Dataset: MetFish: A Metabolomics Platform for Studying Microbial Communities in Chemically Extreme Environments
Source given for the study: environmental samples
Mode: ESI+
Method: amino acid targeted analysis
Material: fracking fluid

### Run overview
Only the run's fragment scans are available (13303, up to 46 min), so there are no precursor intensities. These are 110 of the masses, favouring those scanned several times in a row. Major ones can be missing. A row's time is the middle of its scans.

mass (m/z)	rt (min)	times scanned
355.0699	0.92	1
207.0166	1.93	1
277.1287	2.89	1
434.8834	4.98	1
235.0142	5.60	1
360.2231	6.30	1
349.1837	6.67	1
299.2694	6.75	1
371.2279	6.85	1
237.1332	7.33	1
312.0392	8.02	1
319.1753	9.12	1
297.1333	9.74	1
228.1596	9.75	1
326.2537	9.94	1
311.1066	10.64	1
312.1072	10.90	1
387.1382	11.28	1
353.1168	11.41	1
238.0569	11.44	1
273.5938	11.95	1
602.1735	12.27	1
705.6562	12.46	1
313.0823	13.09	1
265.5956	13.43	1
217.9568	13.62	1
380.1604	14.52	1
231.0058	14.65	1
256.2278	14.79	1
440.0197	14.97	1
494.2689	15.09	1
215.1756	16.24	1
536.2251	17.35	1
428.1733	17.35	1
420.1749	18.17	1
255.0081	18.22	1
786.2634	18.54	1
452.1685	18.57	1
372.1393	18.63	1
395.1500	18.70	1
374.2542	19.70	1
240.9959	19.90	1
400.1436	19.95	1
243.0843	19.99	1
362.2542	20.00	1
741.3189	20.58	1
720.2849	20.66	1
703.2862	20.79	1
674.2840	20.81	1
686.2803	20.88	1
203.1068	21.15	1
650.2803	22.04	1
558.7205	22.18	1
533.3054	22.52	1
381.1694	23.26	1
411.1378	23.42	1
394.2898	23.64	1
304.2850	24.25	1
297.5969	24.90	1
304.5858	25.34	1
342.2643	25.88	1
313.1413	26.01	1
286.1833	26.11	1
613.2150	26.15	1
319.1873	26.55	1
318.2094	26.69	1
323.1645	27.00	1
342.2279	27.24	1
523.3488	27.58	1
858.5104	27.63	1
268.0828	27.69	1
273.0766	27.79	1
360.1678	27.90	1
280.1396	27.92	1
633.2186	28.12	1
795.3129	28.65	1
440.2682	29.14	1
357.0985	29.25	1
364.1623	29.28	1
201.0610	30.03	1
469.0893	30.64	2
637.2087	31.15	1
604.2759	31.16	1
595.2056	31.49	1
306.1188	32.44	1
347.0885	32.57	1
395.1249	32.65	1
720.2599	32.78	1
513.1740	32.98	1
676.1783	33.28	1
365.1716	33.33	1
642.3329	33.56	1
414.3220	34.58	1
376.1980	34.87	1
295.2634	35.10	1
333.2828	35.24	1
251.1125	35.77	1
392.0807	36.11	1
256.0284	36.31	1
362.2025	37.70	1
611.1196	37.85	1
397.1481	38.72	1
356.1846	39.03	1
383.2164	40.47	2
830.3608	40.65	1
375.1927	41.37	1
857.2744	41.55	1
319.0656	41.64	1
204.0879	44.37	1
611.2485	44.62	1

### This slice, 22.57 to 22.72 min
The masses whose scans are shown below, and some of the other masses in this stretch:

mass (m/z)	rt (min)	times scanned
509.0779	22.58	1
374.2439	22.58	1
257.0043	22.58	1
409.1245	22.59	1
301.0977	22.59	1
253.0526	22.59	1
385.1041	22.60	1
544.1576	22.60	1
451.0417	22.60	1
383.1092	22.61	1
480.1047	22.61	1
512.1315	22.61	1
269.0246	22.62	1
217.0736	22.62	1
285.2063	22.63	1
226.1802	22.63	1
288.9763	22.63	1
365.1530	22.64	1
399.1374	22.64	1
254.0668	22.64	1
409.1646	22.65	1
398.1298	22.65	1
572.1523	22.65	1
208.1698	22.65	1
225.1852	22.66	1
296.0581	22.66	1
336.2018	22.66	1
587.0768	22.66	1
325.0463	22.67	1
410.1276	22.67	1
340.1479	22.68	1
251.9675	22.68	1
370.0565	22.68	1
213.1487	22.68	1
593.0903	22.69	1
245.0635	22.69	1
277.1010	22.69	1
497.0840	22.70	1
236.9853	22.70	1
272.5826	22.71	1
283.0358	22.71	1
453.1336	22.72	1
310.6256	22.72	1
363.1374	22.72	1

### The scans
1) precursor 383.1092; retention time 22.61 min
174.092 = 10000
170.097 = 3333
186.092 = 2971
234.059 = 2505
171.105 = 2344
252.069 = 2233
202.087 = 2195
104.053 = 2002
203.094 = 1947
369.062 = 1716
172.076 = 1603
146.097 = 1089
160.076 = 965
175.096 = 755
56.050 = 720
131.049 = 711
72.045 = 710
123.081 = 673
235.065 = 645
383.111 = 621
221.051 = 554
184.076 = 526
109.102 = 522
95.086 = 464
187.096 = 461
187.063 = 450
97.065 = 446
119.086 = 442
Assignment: [M+H]+ of C17H22N2O4S2; best candidate, uncertain: CSCCC(NS(=O)(=O)c1cccc2c(N(C)C)cccc12)C(=O)O.
Annotated peaks: 56.050 C3H6N+; 72.045 C3H6NO+; 95.086 C7H11+; 97.065 C6H9O+; 104.053 C4H10NS+; 109.102 C8H13+; 119.086 C9H11+; 123.081 C8H11O+; 131.049 C9H7O+; 146.097 C10H12N+; 160.076 C10H10NO+; 172.076 C11H10NO+; 184.076 C12H10NO+; 186.092 C12H12NO+; 202.087 C12H12NO2+; 203.094 C10H19S2+; 234.059 C12H12NO2S+; 252.069 C12H14NO3S+; 383.111 C17H23N2O4S2+ (precursor)
Ranked candidates for C17H22N2O4S2 [M+H]+: CSCCC(NS(=O)(=O)c1cccc2c(N(C)C)cccc12)C(=O)O: 0.56; something else: 0.44

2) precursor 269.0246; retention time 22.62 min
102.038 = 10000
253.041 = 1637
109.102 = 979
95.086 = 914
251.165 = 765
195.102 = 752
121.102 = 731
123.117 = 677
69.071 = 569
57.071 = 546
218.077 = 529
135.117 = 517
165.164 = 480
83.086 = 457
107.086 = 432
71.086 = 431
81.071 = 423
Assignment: Small ions: 57.071 C4H9+. Formula: undetermined. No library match.

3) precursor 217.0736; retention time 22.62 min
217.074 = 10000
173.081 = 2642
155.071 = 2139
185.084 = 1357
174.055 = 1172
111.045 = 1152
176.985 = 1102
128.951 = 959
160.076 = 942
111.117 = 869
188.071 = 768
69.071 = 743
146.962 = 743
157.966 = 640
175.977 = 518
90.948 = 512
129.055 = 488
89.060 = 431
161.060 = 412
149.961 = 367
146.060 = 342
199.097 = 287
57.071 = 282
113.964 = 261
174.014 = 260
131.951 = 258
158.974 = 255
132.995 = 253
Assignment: Small ions: 111.045 C6H7O2+, 89.060 C4H9O2+, 69.071 C5H9+, 57.071 C4H9+. Formula: undetermined. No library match.

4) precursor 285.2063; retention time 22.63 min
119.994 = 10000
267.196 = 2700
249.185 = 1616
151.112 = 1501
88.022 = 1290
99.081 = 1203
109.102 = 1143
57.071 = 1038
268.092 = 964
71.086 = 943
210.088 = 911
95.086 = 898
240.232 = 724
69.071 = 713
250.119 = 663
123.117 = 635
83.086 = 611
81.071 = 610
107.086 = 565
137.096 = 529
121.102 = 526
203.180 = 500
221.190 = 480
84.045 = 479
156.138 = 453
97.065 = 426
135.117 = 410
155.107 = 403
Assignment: Likely formula C16H28O4 ([M+H]+, ion C16H29O4+).

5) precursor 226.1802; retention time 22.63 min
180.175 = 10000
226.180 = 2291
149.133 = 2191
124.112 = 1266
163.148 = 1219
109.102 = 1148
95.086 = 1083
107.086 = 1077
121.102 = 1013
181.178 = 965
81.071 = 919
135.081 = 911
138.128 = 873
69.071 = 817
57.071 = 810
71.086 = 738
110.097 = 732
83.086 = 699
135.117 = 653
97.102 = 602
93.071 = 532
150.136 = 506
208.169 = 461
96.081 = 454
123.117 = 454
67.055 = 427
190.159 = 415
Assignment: Ion formula C13H24NO2+; adduct and structure open.
Annotated peaks: 57.071 C4H9+; 67.055 C5H7+; 69.071 C5H9+; 71.086 C5H11+; 81.071 C6H9+; 83.086 C6H11+; 93.071 C7H9+; 95.086 C7H11+; 96.081 C6H10N+; 97.102 C7H13+; 107.086 C8H11+; 109.102 C8H13+; 110.097 C7H12N+; 121.102 C9H13+; 123.117 C9H15+; 124.112 C8H14N+; 135.117 C10H15+ (C3H9NO2 lost); 138.128 C9H16N+ (C4H8O2 lost); 149.133 C11H17+ (C2H7NO2 lost); 163.148 C12H19+ (CH5NO2 lost); 180.175 C12H22N+ (CH2O2 lost); 226.180 C13H24NO2+ (precursor)

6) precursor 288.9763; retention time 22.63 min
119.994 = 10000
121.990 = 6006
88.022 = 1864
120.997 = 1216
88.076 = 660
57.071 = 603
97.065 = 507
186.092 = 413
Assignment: Small ions: 88.076 C4H10NO+, 57.071 C4H9+. Formula: undetermined. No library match.

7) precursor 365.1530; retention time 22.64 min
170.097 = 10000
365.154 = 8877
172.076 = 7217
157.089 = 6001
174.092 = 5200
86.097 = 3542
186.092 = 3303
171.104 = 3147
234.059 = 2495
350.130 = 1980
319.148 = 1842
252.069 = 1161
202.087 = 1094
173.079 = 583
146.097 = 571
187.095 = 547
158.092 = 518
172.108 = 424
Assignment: [M+H]+ of C18H24N2O4S; a weak lead is CC(C)CC(NS(=O)(=O)c1cccc2c(N(C)C)cccc12)C(=O)O or something close to it.
Annotated peaks: 86.097 C5H12N+; 146.097 C10H12N+; 157.089 C11H11N+•; 172.076 C11H10NO+; 186.092 C12H12NO+; 202.087 C12H12NO2+; 234.059 C12H12NO2S+; 319.148 C17H23N2O2S+ (CH2O2 lost); 350.130 C17H22N2O4S+•; 365.154 C18H25N2O4S+ (precursor)
Ranked candidates for C18H24N2O4S [M+H]+: CC(C)CC(NS(=O)(=O)c1cccc2c(N(C)C)cccc12)C(=O)O: 0.34; CCC(C)C(NS(=O)(=O)c1cccc2c(N(C)C)cccc12)C(=O)O: 0.14; something else: 0.52

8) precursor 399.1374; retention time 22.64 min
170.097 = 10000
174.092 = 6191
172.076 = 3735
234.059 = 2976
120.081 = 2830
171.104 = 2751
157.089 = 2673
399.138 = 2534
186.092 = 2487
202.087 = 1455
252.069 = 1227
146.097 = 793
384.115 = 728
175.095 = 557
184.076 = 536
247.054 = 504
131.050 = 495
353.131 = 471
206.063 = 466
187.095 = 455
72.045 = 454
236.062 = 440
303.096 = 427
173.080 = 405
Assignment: [M+H]+ of C21H22N2O4S; best candidate, uncertain: CN(C)c1cccc2c(S(=O)(=O)NC(Cc3ccccc3)C(=O)O)cccc12.
Annotated peaks: 72.045 C3H6NO+; 120.081 C8H10N+; 131.050 C9H7O+; 146.097 C10H12N+; 157.089 C11H11N+•; 172.076 C11H10NO+; 186.092 C12H12NO+; 202.087 C12H12NO2+; 234.059 C12H12NO2S+; 247.054 C12H11N2O2S+; 303.096 C19H15N2S+; 399.138 C21H23N2O4S+ (precursor)
Ranked candidates for C21H22N2O4S [M+H]+: CN(C)c1cccc2c(S(=O)(=O)NC(Cc3ccccc3)C(=O)O)cccc12: 0.56; something else: 0.44

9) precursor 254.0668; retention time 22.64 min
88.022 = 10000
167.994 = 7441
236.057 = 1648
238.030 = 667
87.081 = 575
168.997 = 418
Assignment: Likely formula C12H15NOS2 ([M+H]+, ion C12H16NOS2+). Class: Benzothiazoles.
Annotated peaks: 87.081 C5H11O+; 88.022 C3H6NS+; 167.994 C7H6NS2+ (C5H10O lost); 236.057 C12H14NS2+ (H2O lost)
Ranked candidates for C12H15NOS2 [M+H]+: 4-(1,3-benzothiazol-2-ylsulfanyl)-2-methylbutan-2-ol, CC(C)(O)CCSc1nc2ccccc2s1: 0.04; 5-(1,3-benzothiazol-2-ylsulfanyl)pentan-1-ol, OCCCCCSc1nc2ccccc2s1: 0.04; 3-(1,3-benzothiazol-2-ylsulfanyl)pentan-3-ol, CCC(O)(CC)Sc1nc2ccccc2s1: 0.03; something else: 0.89

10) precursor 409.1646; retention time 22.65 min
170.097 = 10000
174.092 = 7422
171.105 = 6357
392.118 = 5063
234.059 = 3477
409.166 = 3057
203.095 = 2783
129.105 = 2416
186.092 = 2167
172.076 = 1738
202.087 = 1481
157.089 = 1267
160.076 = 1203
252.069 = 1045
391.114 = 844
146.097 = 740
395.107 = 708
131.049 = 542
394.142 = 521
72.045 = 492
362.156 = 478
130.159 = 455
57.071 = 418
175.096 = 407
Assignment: Small ions: 146.097 C10H12N+. Tentative formulas, best first: C16H29N2O8S+ 0.08. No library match.

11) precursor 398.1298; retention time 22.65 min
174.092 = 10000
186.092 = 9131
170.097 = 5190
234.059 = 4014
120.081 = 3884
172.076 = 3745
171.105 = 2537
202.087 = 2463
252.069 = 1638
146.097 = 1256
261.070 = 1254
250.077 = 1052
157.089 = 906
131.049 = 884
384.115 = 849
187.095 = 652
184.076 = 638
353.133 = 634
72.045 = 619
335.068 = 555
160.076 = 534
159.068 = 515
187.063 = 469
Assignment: Small ions: 146.097 C10H12N+, 120.081 C8H10N+, 72.045 C3H6NO+. Formula: undetermined. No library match.

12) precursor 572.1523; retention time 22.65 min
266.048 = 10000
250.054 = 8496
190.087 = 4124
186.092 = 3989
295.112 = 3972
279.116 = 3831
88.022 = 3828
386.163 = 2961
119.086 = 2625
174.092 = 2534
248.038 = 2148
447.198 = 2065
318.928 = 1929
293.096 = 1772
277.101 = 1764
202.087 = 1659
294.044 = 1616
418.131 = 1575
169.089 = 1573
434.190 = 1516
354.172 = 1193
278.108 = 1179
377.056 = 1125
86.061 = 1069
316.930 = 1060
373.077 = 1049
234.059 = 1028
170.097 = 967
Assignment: Small ions: 119.086 C9H11+, 86.061 C4H8NO+. Tentative formulas, best first: C27H30N3O7S2+ 0.18. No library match.

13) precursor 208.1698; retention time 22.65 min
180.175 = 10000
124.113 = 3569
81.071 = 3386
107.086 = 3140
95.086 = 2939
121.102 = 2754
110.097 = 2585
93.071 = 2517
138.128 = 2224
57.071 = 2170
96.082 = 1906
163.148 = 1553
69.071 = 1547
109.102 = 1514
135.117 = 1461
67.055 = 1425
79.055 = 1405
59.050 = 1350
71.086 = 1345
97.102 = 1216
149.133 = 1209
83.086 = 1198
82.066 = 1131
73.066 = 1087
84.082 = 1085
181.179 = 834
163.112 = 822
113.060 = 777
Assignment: Ion formula C13H22NO+; adduct and structure open.
Annotated peaks: 57.071 C4H9+; 59.050 C3H7O+; 67.055 C5H7+; 69.071 C5H9+; 71.086 C5H11+; 73.066 C4H9O+; 79.055 C6H7+; 81.071 C6H9+; 82.066 C5H8N+; 83.086 C6H11+; 84.082 C5H10N+; 93.071 C7H9+; 95.086 C7H11+; 96.082 C6H10N+; 97.102 C7H13+; 107.086 C8H11+; 109.102 C8H13+ (C5H9NO lost); 110.097 C7H12N+ (C6H10O lost); 121.102 C9H13+ (C4H9NO lost); 124.113 C8H14N+ (C5H8O lost); 135.117 C10H15+ (C3H7NO lost); 138.128 C9H16N+ (C4H6O lost); 149.133 C11H17+ (C2H5NO lost); 163.112 C11H15O+ (C2H7N lost); 163.148 C12H19+ (CH3NO lost); 180.175 C12H22N+ (CO lost)

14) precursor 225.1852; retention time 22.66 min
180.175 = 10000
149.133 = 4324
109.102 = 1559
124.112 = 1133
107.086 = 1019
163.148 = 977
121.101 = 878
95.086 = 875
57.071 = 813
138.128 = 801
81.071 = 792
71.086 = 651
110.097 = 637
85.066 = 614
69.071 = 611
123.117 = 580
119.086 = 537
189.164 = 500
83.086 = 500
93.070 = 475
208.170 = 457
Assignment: Likely formula C14H24O2 ([M+H]+, ion C14H25O2+). Much of the strong signal is not assigned to this ion.

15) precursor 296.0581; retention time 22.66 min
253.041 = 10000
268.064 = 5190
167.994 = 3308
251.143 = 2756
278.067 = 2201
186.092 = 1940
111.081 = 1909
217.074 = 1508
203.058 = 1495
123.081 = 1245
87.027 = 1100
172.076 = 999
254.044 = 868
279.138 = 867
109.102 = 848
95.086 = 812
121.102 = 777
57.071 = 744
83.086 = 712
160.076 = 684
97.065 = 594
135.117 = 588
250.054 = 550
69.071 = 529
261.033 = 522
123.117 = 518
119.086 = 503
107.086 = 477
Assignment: Mass differences fit CO to 268.064. Tentative formulas, best first: C13H14NO5S+ 0.54. If right, neutral C13H13NO5S, [M+H]+. Under C13H14NO5S+: assigned ions: 268.064 C12H14NO4S+, 250.054 C12H12NO3S+, 186.092 C12H12NO+, 172.076 C11H10NO+, 160.076 C10H10NO+, 123.081 C8H11O+, 119.086 C9H11+, 111.081 C7H11O+, 107.086 C8H11+, 97.065 C6H9O+, 95.086 C7H11+, 87.027 C4H7S+, 69.071 C5H9+, 57.071 C4H9+. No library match.

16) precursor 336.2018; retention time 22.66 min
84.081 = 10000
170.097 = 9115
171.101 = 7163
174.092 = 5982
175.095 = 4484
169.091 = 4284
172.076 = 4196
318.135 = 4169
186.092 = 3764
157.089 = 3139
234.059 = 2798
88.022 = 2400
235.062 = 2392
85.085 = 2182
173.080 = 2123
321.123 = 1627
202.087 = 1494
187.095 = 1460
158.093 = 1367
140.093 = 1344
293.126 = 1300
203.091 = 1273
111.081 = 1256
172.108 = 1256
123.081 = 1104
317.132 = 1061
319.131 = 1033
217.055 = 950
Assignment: Ion formula probably C15H30NO7+. The call may need more than this one scan.

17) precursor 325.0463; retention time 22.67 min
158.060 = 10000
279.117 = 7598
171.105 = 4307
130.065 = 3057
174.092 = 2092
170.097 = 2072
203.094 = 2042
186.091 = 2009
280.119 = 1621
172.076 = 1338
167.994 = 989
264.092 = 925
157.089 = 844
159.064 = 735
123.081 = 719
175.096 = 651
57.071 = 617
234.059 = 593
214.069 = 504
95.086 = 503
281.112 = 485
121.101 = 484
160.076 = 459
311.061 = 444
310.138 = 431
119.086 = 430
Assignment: Ion formula probably C17H13N2OS2+.

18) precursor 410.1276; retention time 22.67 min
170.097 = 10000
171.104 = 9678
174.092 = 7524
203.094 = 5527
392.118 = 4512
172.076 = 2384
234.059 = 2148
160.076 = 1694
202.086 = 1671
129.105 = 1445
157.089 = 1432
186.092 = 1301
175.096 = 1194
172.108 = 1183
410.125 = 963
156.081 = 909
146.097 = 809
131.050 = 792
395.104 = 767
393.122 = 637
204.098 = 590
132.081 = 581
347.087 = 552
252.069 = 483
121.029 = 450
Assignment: Ion formula probably C22H21ClN3O3+.
Annotated peaks: 121.029 C7H5O2+; 131.050 C9H7O+; 132.081 C9H10N+; 146.097 C10H12N+; 156.081 C11H10N+; 157.089 C11H11N+•; 160.076 C10H10NO+; 172.076 C11H10NO+; 186.092 C12H12NO+; 202.086 C12H12NO2+; 203.094 C12H13NO2+•; 392.118 C22H19ClN3O2+ (H2O lost); 410.125 C22H21ClN3O3+ (precursor)

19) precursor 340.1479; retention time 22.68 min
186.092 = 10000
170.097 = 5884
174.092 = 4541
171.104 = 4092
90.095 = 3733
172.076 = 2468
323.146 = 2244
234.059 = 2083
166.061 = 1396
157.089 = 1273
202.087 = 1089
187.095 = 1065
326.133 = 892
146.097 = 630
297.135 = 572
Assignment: Tentative formulas, best first: C19H22N3OS+ 0.66. If right, neutral C19H21N3OS, [M+H]+. Under C19H22N3OS+: assigned product ions: 326.133 C18H20N3OS+, 186.092 C12H12NO+, 172.076 C11H10NO+, 146.097 C10H12N+. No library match.

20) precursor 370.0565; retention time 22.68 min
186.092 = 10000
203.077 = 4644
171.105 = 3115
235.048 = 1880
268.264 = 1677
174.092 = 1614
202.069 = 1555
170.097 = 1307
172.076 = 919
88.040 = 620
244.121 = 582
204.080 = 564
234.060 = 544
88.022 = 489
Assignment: Small ions: 88.040 C3H6NO2+. Formula: undetermined. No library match.

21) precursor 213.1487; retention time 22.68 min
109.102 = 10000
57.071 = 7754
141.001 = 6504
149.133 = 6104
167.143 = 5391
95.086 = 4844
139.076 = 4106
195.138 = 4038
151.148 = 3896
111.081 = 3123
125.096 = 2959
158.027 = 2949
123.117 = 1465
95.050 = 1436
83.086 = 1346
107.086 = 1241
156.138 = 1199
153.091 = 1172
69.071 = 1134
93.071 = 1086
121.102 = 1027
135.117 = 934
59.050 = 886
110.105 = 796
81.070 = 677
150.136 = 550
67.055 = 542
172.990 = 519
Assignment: Likely formula C12H20O3 ([M+H]+, ion C12H21O3+).
Annotated peaks: 57.071 C4H9+; 59.050 C3H7O+; 67.055 C5H7+; 69.071 C5H9+; 81.070 C6H9+; 83.086 C6H11+; 93.071 C7H9+; 95.050 C6H7O+; 95.086 C7H11+; 107.086 C8H11+; 109.102 C8H13+; 111.081 C7H11O+; 121.102 C9H13+ (C3H8O3 lost); 123.117 C9H15+ (C3H6O3 lost); 125.096 C8H13O+ (C4H8O2 lost); 135.117 C10H15+ (C2H6O3 lost); 139.076 C8H11O2+ (C4H10O lost); 149.133 C11H17+ (CH2O2 + H2O lost); 151.148 C11H19+ (CH2O3 lost); 153.091 C9H13O2+ (C3H8O lost); 167.143 C11H19O+ (CH2O2 lost); 195.138 C12H19O2+ (H2O lost)

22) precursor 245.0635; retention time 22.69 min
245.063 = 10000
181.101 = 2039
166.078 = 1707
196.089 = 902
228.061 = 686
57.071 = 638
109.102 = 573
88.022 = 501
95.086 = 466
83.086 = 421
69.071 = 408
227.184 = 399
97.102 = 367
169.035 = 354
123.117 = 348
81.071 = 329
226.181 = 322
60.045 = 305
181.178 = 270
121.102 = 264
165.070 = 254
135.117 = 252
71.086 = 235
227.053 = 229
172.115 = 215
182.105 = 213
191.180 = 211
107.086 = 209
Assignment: Mass differences fit H2O to 227.053. Small ions: 107.086 C8H11+, 81.071 C6H9+, 60.045 C2H6NO+, 57.071 C4H9+. Formula: undetermined. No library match.

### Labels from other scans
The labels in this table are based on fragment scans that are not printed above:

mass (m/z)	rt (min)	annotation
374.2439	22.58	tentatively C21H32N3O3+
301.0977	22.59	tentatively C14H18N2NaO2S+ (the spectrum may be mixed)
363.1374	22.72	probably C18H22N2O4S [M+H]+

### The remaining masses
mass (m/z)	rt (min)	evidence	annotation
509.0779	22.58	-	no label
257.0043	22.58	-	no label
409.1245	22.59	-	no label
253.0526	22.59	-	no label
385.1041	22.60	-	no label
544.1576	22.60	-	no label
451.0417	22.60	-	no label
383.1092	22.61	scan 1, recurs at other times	tentatively CSCCC(NS(=O)(=O)c1cccc2c(N(C)C)cccc12)C(=O)O, C17H22N2O4S2 [M+H]+ (perhaps background, or a peak's tail)
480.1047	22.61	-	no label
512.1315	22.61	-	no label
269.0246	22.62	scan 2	no label
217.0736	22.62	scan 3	no label
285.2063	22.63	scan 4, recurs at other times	probably C16H28O4 [M+H]+ (perhaps background, or a peak's tail)
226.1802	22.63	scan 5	C13H24NO2+
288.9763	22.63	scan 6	no label
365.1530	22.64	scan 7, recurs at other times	tentatively CC(C)CC(NS(=O)(=O)c1cccc2c(N(C)C)cccc12)C(=O)O or an isomer, C18H24N2O4S [M+H]+ (perhaps background, or a peak's tail)
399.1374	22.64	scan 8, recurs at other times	tentatively CN(C)c1cccc2c(S(=O)(=O)NC(Cc3ccccc3)C(=O)O)cccc12, C21H22N2O4S [M+H]+ (perhaps background, or a peak's tail)
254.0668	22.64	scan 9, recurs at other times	probably C12H15NOS2 [M+H]+ (perhaps background, or a peak's tail)
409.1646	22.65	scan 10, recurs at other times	no label (perhaps background, or a peak's tail)
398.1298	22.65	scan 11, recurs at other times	no label (perhaps background, or a peak's tail)
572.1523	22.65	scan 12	no label
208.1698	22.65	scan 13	C13H22NO+
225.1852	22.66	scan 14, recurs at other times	probably C14H24O2 [M+H]+ (the spectrum may be mixed) (perhaps background, or a peak's tail)
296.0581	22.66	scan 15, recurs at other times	no label (perhaps background, or a peak's tail)
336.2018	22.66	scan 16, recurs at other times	tentatively C15H30NO7+ (perhaps background, or a peak's tail)
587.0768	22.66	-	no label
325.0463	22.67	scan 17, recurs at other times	tentatively C17H13N2OS2+ (perhaps background, or a peak's tail)
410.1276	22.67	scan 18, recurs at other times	tentatively C22H21ClN3O3+ (perhaps background, or a peak's tail)
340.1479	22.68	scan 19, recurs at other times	no label (perhaps background, or a peak's tail)
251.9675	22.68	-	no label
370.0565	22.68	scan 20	no label
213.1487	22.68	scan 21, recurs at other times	probably C12H20O3 [M+H]+ (perhaps background, or a peak's tail)
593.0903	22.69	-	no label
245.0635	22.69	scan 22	no label
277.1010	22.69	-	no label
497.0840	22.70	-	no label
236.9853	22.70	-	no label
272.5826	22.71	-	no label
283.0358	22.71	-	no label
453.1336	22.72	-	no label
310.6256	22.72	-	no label